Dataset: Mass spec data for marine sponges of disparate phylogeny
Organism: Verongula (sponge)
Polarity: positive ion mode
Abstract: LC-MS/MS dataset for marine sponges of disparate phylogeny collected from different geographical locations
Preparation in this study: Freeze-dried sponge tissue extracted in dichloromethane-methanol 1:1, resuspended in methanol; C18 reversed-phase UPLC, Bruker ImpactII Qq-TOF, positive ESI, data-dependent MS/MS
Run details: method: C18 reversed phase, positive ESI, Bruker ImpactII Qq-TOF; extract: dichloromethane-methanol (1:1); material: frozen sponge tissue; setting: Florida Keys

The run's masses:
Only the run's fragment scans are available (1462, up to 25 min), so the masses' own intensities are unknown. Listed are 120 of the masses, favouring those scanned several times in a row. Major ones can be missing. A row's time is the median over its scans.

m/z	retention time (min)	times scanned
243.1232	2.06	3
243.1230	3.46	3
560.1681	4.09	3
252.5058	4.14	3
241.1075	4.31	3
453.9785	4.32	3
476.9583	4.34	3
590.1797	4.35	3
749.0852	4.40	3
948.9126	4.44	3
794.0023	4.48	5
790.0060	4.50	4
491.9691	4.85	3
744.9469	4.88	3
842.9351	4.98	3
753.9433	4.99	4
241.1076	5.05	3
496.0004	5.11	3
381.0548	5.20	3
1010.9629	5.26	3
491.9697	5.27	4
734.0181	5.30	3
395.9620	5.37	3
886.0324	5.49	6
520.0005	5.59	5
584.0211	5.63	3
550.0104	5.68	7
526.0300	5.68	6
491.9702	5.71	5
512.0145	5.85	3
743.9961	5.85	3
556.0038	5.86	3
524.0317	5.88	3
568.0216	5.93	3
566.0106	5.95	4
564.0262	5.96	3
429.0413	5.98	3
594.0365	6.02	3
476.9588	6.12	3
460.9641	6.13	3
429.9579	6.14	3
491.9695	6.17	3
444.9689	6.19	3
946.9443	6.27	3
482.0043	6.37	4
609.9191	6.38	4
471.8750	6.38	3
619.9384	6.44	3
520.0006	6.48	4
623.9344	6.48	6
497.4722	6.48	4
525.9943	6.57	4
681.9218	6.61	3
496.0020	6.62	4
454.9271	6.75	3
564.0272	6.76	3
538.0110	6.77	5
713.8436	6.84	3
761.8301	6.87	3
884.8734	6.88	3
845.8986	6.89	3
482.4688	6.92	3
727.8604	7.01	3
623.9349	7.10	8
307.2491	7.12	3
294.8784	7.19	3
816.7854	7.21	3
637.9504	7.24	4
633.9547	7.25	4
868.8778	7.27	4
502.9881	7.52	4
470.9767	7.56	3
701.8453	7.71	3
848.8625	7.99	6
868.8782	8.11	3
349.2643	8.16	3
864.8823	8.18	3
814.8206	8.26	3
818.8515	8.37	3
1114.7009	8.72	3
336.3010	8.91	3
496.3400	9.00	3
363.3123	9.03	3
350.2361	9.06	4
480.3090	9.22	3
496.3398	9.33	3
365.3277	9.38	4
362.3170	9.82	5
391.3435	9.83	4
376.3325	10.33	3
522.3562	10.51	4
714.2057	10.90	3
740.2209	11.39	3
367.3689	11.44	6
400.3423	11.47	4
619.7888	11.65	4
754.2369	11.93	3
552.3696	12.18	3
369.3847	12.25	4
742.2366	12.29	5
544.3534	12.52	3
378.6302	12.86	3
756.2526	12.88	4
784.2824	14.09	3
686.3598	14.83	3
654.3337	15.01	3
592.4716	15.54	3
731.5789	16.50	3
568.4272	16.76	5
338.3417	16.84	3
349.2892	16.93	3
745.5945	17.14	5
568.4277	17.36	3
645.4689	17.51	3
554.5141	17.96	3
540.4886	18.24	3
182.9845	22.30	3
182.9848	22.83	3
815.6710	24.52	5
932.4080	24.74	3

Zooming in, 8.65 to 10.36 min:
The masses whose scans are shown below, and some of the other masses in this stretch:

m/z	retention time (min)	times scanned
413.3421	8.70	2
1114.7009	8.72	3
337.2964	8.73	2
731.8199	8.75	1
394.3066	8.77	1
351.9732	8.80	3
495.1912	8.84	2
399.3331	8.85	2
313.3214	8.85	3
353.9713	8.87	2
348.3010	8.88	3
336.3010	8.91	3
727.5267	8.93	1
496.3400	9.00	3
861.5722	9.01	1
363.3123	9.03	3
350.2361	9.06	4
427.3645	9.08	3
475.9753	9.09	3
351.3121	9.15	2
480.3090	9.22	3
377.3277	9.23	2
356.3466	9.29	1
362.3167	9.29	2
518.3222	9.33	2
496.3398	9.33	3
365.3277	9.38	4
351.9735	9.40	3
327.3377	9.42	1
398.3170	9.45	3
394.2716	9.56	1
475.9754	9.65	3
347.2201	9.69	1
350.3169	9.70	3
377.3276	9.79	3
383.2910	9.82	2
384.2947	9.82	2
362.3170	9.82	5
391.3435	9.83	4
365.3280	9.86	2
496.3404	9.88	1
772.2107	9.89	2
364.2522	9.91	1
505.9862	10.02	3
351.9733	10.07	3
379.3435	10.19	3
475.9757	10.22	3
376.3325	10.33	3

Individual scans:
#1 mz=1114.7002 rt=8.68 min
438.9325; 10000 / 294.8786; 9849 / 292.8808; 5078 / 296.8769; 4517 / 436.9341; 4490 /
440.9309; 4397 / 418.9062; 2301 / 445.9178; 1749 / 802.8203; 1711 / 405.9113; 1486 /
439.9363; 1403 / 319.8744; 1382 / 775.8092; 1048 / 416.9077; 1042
No formula scored well. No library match.

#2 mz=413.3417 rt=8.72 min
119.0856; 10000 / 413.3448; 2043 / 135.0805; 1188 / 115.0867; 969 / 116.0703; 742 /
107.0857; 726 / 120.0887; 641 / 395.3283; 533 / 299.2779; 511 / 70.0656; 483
Ion formula C28H45O2+; adduct and structure open. (p = 0.91).
Fragment ions: 107.0857 = C8H11+; 119.0856 = C9H11+; 135.0805 = C9H11O+; 413.3448 = C28H45O2+ (precursor)

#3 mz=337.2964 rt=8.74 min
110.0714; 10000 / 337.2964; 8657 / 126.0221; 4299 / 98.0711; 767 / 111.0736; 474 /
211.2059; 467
Ion C19H37N4O+, likely [M+H]+ of C19H36N4O; structure open. This scan alone may not settle the call. (p = 0.82).
Fragment ions: 98.0711 = C4H8N3+; 110.0714 = C5H8N3+; 211.2059 = C14H27O+ loss of C5H10N4; 337.2964 = C19H37N4O+ (precursor)
Structure candidates for C19H36N4O [M+H]+, most likely first: 11% CCCCCCCCCCCCCC(=O)NCCc1cnc(N)[nH]1 (in silico); 89% other

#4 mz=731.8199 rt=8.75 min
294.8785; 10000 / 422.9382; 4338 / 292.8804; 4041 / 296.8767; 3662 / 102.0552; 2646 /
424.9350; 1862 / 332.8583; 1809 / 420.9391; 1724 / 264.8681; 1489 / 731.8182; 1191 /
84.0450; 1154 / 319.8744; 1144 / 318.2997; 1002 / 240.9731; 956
By mass alone: 102.0552 C4H8NO2+, 84.0450 C4H6NO+. No formula scored well. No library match.

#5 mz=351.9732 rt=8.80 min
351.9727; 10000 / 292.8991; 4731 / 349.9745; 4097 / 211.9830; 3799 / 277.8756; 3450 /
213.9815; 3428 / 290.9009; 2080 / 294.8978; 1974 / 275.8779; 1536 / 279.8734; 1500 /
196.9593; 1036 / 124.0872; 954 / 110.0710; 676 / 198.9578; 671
Likely inorganic or metal-containing ion. (p = 0.80)

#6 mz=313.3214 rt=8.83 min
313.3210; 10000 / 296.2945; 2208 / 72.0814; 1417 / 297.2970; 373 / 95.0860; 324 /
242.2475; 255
Ion C19H41N2O+, likely [M+H]+ of C19H40N2O; structure open. (p = 0.98).
Fragment ions: 72.0814 = C4H10N+; 95.0860 = C7H11+; 242.2475 = C15H32NO+ loss of C4H9N; 296.2945 = C19H38NO+ loss of NH3; 313.3210 = C19H41N2O+ (precursor)

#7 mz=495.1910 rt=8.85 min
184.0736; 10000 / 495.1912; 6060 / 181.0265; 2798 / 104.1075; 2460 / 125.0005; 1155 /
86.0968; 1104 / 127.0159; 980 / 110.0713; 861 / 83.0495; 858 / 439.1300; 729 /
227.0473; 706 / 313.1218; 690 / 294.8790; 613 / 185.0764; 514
Tentative composition C24H28N6O4P+. Another ion of the same compound would help confirm this. (p = 0.71).
Fragment ions: 83.0495 = C5H7O+; 86.0968 = C5H12N+; 104.1075 = C5H14NO+; 110.0713 = C5H8N3+; 127.0159 = C2H8O4P+; 184.0736 = C5H15NO4P+; 227.0473 = C10H12O4P+; 439.1300 = C20H20N6O4P+ loss of C4H8; 495.1912 = C24H28N6O4P+ (precursor)

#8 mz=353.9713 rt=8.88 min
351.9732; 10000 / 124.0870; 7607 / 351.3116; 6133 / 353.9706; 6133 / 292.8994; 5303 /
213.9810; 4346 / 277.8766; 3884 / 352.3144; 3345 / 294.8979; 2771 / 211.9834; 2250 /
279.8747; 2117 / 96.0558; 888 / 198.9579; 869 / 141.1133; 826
Likely inorganic or metal-containing ion. (p = 0.80)

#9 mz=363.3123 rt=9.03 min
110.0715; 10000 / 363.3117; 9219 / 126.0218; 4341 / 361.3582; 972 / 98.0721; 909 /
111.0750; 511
Tentative composition C21H39N4O+. (p = 0.55).
Fragment ions: 98.0721 = C4H8N3+; 110.0715 = C5H8N3+; 363.3117 = C21H39N4O+ (precursor)
Structure candidates for C21H38N4O [M+H]+, most likely first: 12% CCCCCCC=CCCCCCCCC(=O)NCCc1cnc(N)[nH]1 (in silico); 88% other

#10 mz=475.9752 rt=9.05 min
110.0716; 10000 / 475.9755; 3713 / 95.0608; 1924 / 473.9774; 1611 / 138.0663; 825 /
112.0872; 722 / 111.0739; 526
By mass alone: 138.0663 C6H8N3O+, 112.0872 C5H10N3+, 110.0716 C5H8N3+, 95.0608 C5H7N2+. Often a marker: 110.0716 (histidine immonium); isomers are possible. No formula scored well. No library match.

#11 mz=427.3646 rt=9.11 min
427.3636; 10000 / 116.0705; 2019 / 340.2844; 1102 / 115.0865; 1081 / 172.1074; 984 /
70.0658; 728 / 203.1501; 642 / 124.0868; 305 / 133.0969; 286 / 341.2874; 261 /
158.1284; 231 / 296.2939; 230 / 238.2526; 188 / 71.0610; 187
Tentative composition C23H47N4O3+. (p = 0.57). Likely class: Carboxylic acids and derivatives.
Fragment ions: 70.0658 = C4H8N+; 71.0610 = C3H7N2+; 115.0865 = C5H11N2O+; 116.0705 = C5H10NO2+; 124.0868 = C6H10N3+; 133.0969 = C5H13N2O2+; 158.1284 = C7H16N3O+; 203.1501 = C8H19N4O2+; 238.2526 = C16H32N+ loss of C7H15N3O3; 427.3636 = C23H47N4O3+ (precursor)

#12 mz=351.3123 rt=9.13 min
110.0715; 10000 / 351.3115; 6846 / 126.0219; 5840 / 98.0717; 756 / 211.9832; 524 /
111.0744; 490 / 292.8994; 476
Tentative composition C20H39N4O+. (p = 0.70).
Fragment ions: 98.0717 = C4H8N3+; 110.0715 = C5H8N3+; 351.3115 = C20H39N4O+ (precursor)

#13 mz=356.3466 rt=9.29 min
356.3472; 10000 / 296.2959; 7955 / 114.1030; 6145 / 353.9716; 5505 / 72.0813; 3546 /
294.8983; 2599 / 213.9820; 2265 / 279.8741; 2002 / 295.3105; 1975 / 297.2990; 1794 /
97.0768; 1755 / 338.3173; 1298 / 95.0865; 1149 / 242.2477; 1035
By mass alone: 114.1030 C5H12N3+, 97.0768 C5H9N2+, 95.0865 C7H11+, 72.0813 C4H10N+. No formula scored well. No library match.

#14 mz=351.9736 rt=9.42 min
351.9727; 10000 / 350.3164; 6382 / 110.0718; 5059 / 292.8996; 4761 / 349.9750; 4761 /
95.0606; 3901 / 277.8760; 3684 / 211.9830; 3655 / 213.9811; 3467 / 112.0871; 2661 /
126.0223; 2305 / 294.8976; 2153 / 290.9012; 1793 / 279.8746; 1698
Likely inorganic or metal-containing ion. (p = 0.80)

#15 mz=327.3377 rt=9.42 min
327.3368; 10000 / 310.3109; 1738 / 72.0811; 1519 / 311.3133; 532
[M+H]+ of C20H42N2O; probably palmitoylputrescine, CCCCCCCCCCCCCCCC(=O)NCCCCN or a near isomer. (p = 0.72). Likely class: Fatty Acyls.
Fragment ions: 72.0811 = C4H10N+; 310.3109 = C20H40NO+ loss of NH3; 327.3368 = C20H43N2O+ (precursor)

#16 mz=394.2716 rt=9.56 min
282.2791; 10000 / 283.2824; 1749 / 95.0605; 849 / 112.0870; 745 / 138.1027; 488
Tentative composition C19H41NO5P+. This scan alone may not settle the call. (p = 0.70).
Fragment ions: 282.2791 = C18H36NO+ loss of CH5O4P
Structure candidates for C19H40NO5P [M+H]+, most likely first: 25% 2-(hexadecanoylamino)ethyl methyl hydrogen phosphate, CCCCCCCCCCCCCCCC(=O)NCCOP(=O)(O)OC; 75% other

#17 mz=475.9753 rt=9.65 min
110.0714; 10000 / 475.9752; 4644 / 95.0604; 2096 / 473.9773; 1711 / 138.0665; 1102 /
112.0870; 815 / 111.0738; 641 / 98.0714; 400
By mass alone: 138.0665 C6H8N3O+, 112.0870 C5H10N3+, 110.0714 C5H8N3+, 95.0604 C5H7N2+. Often a marker: 110.0714 (histidine immonium); isomers are possible. No formula scored well. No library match.

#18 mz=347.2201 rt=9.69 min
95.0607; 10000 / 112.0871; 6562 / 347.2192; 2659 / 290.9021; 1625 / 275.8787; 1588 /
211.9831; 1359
By mass alone: 112.0871 C5H10N3+, 95.0607 C5H7N2+. No formula scored well. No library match.

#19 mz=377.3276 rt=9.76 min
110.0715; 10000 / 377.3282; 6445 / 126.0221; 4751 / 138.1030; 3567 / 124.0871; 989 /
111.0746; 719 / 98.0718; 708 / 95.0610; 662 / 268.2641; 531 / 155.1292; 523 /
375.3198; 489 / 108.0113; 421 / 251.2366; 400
By mass alone: 155.1292 C7H15N4+, 138.1030 C7H12N3+, 124.0871 C6H10N3+, 110.0715 C5H8N3+, 95.0610 C5H7N2+. Often a marker: 110.0715 (histidine immonium); isomers are possible. No formula scored well. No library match.

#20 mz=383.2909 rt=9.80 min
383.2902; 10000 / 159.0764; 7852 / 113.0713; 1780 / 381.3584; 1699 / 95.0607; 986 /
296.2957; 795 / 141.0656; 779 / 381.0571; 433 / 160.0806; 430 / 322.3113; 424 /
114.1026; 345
Formula candidates: C21H39N2O4+ 0.86. The first would be C21H38N2O4 as [M+H]+. Under C21H39N2O4+: peaks explained: 296.2957 C19H38NO+, 159.0764 C6H11N2O3+, 141.0656 C6H9N2O2+, 113.0713 C5H9N2O+, 95.0607 C5H7N2+. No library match.

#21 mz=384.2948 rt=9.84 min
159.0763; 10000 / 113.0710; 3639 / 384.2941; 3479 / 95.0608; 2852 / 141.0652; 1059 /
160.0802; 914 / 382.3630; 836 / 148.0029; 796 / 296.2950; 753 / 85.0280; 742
By mass alone: 159.0763 C6H11N2O3+, 113.0710 C5H9N2O+, 95.0608 C5H7N2+, 85.0280 C4H5O2+. No formula scored well. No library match.

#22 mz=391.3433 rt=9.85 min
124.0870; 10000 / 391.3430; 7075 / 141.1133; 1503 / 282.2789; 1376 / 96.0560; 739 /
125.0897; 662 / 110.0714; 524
Tentative composition C23H43N4O+. (p = 0.65).
Fragment ions: 96.0560 = C4H6N3+; 110.0714 = C5H8N3+; 124.0870 = C6H10N3+; 141.1133 = C6H13N4+; 282.2789 = C18H36NO+ loss of C5H7N3; 391.3430 = C23H43N4O+ (precursor)
Structure candidates for C23H42N4O [M+H]+, most likely first: 14% CCCCCCC=CCCCCCCCCC(=O)NCCCc1cnc(N)[nH]1 (in silico); 86% other

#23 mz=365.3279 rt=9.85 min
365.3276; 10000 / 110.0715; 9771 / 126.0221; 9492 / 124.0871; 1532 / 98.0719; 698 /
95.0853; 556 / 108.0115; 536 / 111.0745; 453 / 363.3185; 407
Ion C21H41N4O+, likely [M+H]+ of C21H40N4O; structure open. This scan alone may not settle the call. (p = 0.90).
Fragment ions: 95.0853 = C7H11+; 98.0719 = C4H8N3+; 110.0715 = C5H8N3+; 124.0871 = C6H10N3+; 365.3276 = C21H41N4O+ (precursor)
Structure candidates for C21H40N4O [M+H]+, most likely first: 14% CCCCCCCCCCCCCCC(=O)NCCCc1cnc(N)[nH]1 (in silico); 86% other

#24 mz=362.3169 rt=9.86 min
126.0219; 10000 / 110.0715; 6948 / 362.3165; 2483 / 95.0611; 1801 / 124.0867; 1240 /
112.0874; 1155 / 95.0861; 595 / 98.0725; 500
Ion formula C22H40N3O+; adduct and structure open. (p = 0.95).
Fragment ions: 95.0611 = C5H7N2+; 95.0861 = C7H11+; 110.0715 = C5H8N3+; 112.0874 = C5H10N3+; 124.0867 = C6H10N3+; 362.3165 = C22H40N3O+ (precursor)
Structure candidates for C22H41N3O2 [M+H-H2O]+, most likely first: 47% 2-(hexadecylamino)-3-(1H-imidazol-5-yl)propanoic acid, CCCCCCCCCCCCCCCCNC(Cc1cnc[nH]1)C(=O)O; 3% CCCCCCCCCCCCCCC(C)NC(Cc1cnc[nH]1)C(=O)O (in silico); 50% other

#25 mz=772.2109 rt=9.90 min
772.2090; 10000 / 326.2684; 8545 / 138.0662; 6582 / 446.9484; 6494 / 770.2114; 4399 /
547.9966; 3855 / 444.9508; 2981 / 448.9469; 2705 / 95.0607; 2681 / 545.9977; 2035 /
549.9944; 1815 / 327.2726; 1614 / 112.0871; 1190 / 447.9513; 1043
By mass alone: 138.0662 C6H8N3O+, 112.0871 C5H10N3+, 95.0607 C5H7N2+. No formula scored well. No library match.

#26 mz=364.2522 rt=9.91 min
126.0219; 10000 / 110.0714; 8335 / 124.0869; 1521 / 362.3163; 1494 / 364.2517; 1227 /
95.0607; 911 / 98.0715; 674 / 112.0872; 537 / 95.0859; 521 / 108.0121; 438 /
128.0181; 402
[M+H]+ of C18H37NO4S; probably Tau-C16:0, CCCCCCCCCCCCCCCC(=O)NCCS(=O)(=O)O or a near isomer.

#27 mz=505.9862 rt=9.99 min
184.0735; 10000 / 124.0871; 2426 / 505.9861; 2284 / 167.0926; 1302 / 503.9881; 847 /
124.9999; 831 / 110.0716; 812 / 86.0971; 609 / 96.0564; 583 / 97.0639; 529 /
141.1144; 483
By mass alone: 124.0871 C6H10N3+, 110.0716 C5H8N3+, 86.0971 C5H12N+. No formula scored well. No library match.

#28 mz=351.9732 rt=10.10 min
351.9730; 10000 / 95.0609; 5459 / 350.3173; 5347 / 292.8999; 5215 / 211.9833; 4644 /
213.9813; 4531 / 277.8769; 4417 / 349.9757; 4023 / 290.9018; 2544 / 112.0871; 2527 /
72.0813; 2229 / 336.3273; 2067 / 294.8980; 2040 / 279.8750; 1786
Likely inorganic or metal-containing ion. (p = 0.80)

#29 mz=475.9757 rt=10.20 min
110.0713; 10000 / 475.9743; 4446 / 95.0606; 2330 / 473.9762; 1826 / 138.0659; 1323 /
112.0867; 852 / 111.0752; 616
By mass alone: 138.0659 C6H8N3O+, 112.0867 C5H10N3+, 110.0713 C5H8N3+, 95.0606 C5H7N2+. Often a marker: 110.0713 (histidine immonium); isomers are possible. No formula scored well. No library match.

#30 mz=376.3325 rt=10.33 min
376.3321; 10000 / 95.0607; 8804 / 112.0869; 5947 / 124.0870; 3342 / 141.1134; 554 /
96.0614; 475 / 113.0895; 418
Tentatively the lipid FA 18:1 amide of histamine (C23H41N3O, [M+H]+). (p = 0.64).
Fragment ions: 95.0607 = C5H7N2+; 112.0869 = C5H10N3+; 124.0870 = C6H10N3+; 376.3321 = C23H42N3O+ (precursor)

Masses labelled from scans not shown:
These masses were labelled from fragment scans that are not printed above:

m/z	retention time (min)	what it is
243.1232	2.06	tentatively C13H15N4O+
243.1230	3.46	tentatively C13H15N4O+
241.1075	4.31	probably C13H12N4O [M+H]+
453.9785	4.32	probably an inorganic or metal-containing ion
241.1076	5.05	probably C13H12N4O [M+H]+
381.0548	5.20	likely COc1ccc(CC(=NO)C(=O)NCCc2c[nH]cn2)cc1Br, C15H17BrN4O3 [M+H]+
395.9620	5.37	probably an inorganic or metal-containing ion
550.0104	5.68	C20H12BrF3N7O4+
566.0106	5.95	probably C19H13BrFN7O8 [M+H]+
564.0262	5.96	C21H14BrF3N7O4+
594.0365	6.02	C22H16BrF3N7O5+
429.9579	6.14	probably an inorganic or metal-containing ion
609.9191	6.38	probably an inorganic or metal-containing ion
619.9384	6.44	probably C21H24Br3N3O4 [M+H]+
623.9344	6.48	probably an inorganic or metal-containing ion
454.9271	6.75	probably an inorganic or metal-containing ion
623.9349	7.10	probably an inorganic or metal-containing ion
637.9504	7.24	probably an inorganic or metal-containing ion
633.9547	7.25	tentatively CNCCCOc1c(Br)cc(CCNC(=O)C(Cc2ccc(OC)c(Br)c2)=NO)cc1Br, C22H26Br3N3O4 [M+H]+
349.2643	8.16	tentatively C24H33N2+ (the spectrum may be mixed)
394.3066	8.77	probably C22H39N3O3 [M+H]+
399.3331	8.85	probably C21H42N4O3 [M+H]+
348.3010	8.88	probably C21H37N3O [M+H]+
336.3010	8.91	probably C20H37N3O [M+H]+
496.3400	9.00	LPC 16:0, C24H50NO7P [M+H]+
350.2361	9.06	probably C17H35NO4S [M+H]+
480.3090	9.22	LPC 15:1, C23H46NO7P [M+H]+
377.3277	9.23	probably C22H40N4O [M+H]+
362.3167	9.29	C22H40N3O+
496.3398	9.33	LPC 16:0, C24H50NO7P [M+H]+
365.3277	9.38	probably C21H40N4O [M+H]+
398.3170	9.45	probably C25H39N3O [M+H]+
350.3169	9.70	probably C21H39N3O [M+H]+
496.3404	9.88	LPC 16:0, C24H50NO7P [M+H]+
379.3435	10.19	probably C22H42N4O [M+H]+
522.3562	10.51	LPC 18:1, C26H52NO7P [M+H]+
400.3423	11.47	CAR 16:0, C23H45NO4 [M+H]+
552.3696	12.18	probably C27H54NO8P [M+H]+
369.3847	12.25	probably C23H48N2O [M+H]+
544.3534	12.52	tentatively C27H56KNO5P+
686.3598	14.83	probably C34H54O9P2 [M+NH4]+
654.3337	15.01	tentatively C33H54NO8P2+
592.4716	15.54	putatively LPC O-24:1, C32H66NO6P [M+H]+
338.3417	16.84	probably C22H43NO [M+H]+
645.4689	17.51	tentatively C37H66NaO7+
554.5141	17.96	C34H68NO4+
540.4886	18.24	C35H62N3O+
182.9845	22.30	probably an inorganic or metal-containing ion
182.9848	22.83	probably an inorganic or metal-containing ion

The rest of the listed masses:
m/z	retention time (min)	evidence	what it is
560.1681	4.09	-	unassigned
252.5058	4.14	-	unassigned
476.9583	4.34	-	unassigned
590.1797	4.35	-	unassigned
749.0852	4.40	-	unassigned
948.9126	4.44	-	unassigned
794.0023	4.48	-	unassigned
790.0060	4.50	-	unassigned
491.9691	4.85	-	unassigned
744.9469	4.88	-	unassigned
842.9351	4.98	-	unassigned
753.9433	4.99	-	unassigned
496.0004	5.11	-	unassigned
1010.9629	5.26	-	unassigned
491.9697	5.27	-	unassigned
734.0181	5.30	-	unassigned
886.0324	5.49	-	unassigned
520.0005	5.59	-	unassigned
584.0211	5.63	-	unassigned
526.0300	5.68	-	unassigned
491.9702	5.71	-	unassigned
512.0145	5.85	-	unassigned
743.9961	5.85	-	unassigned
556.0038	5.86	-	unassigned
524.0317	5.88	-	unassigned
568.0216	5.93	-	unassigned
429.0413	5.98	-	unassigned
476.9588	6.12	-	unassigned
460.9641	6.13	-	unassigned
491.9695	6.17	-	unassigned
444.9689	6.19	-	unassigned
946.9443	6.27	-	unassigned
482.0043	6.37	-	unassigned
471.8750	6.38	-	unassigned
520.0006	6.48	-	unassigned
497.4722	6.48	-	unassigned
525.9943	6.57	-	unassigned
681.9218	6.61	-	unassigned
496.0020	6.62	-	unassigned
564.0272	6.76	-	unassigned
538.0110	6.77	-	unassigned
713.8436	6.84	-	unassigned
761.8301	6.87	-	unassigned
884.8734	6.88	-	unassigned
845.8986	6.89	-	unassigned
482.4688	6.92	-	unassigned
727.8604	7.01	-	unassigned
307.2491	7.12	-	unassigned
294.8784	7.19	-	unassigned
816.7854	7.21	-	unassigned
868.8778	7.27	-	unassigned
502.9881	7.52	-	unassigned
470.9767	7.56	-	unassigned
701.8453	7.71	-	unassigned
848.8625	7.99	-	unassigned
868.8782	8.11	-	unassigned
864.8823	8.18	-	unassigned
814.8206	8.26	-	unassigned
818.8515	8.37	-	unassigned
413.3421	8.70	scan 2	C28H45O2+
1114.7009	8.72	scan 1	unassigned
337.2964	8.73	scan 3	probably C19H36N4O [M+H]+
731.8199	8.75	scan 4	unassigned
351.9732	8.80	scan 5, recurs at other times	probably an inorganic or metal-containing ion (perhaps background, or a peak's tail)
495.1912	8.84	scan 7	tentatively C24H28N6O4P+
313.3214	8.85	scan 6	probably C19H40N2O [M+H]+
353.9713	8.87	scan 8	probably an inorganic or metal-containing ion
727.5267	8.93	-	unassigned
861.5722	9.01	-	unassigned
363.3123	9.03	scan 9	tentatively C21H39N4O+
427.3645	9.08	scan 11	tentatively C23H47N4O3+
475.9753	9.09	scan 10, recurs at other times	unassigned (perhaps background, or a peak's tail)
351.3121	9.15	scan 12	tentatively C20H39N4O+
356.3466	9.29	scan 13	unassigned
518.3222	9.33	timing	probably [M+Na]+ of the molecule that gives 496.3398 (LPC 16:0)
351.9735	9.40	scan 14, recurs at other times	probably an inorganic or metal-containing ion (perhaps background, or a peak's tail)
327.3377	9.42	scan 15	likely palmitoylputrescine or an isomer, C20H42N2O [M+H]+
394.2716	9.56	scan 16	tentatively C19H41NO5P+
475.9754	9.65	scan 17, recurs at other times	unassigned (perhaps background, or a peak's tail)
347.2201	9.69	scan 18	unassigned
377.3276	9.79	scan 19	unassigned
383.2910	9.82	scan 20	unassigned
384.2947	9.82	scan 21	unassigned
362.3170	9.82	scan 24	C22H40N3O+
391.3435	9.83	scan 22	tentatively C23H43N4O+
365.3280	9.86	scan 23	probably C21H40N4O [M+H]+
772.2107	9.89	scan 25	unassigned
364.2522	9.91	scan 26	likely Tau-C16:0 or an isomer, C18H37NO4S [M+H]+
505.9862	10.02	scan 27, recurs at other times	unassigned (perhaps background, or a peak's tail)
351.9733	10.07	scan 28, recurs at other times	probably an inorganic or metal-containing ion (perhaps background, or a peak's tail)
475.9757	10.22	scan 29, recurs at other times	unassigned (perhaps background, or a peak's tail)
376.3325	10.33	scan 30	tentatively FA 18:1 amide of histamine, C23H41N3O [M+H]+
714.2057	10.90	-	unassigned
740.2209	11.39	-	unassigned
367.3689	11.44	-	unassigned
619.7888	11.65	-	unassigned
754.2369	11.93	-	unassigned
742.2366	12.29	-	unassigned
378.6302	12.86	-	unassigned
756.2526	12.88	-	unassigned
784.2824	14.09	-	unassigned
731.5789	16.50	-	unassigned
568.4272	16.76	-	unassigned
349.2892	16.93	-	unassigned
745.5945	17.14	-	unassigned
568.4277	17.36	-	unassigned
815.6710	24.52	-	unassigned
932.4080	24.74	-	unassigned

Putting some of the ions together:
- At 9.33 min, 2 masses probably come from one molecule, LPC 16:0 (C24H50NO7P): 496.3398 [M+H]+ and 518.3222 [M+Na]+.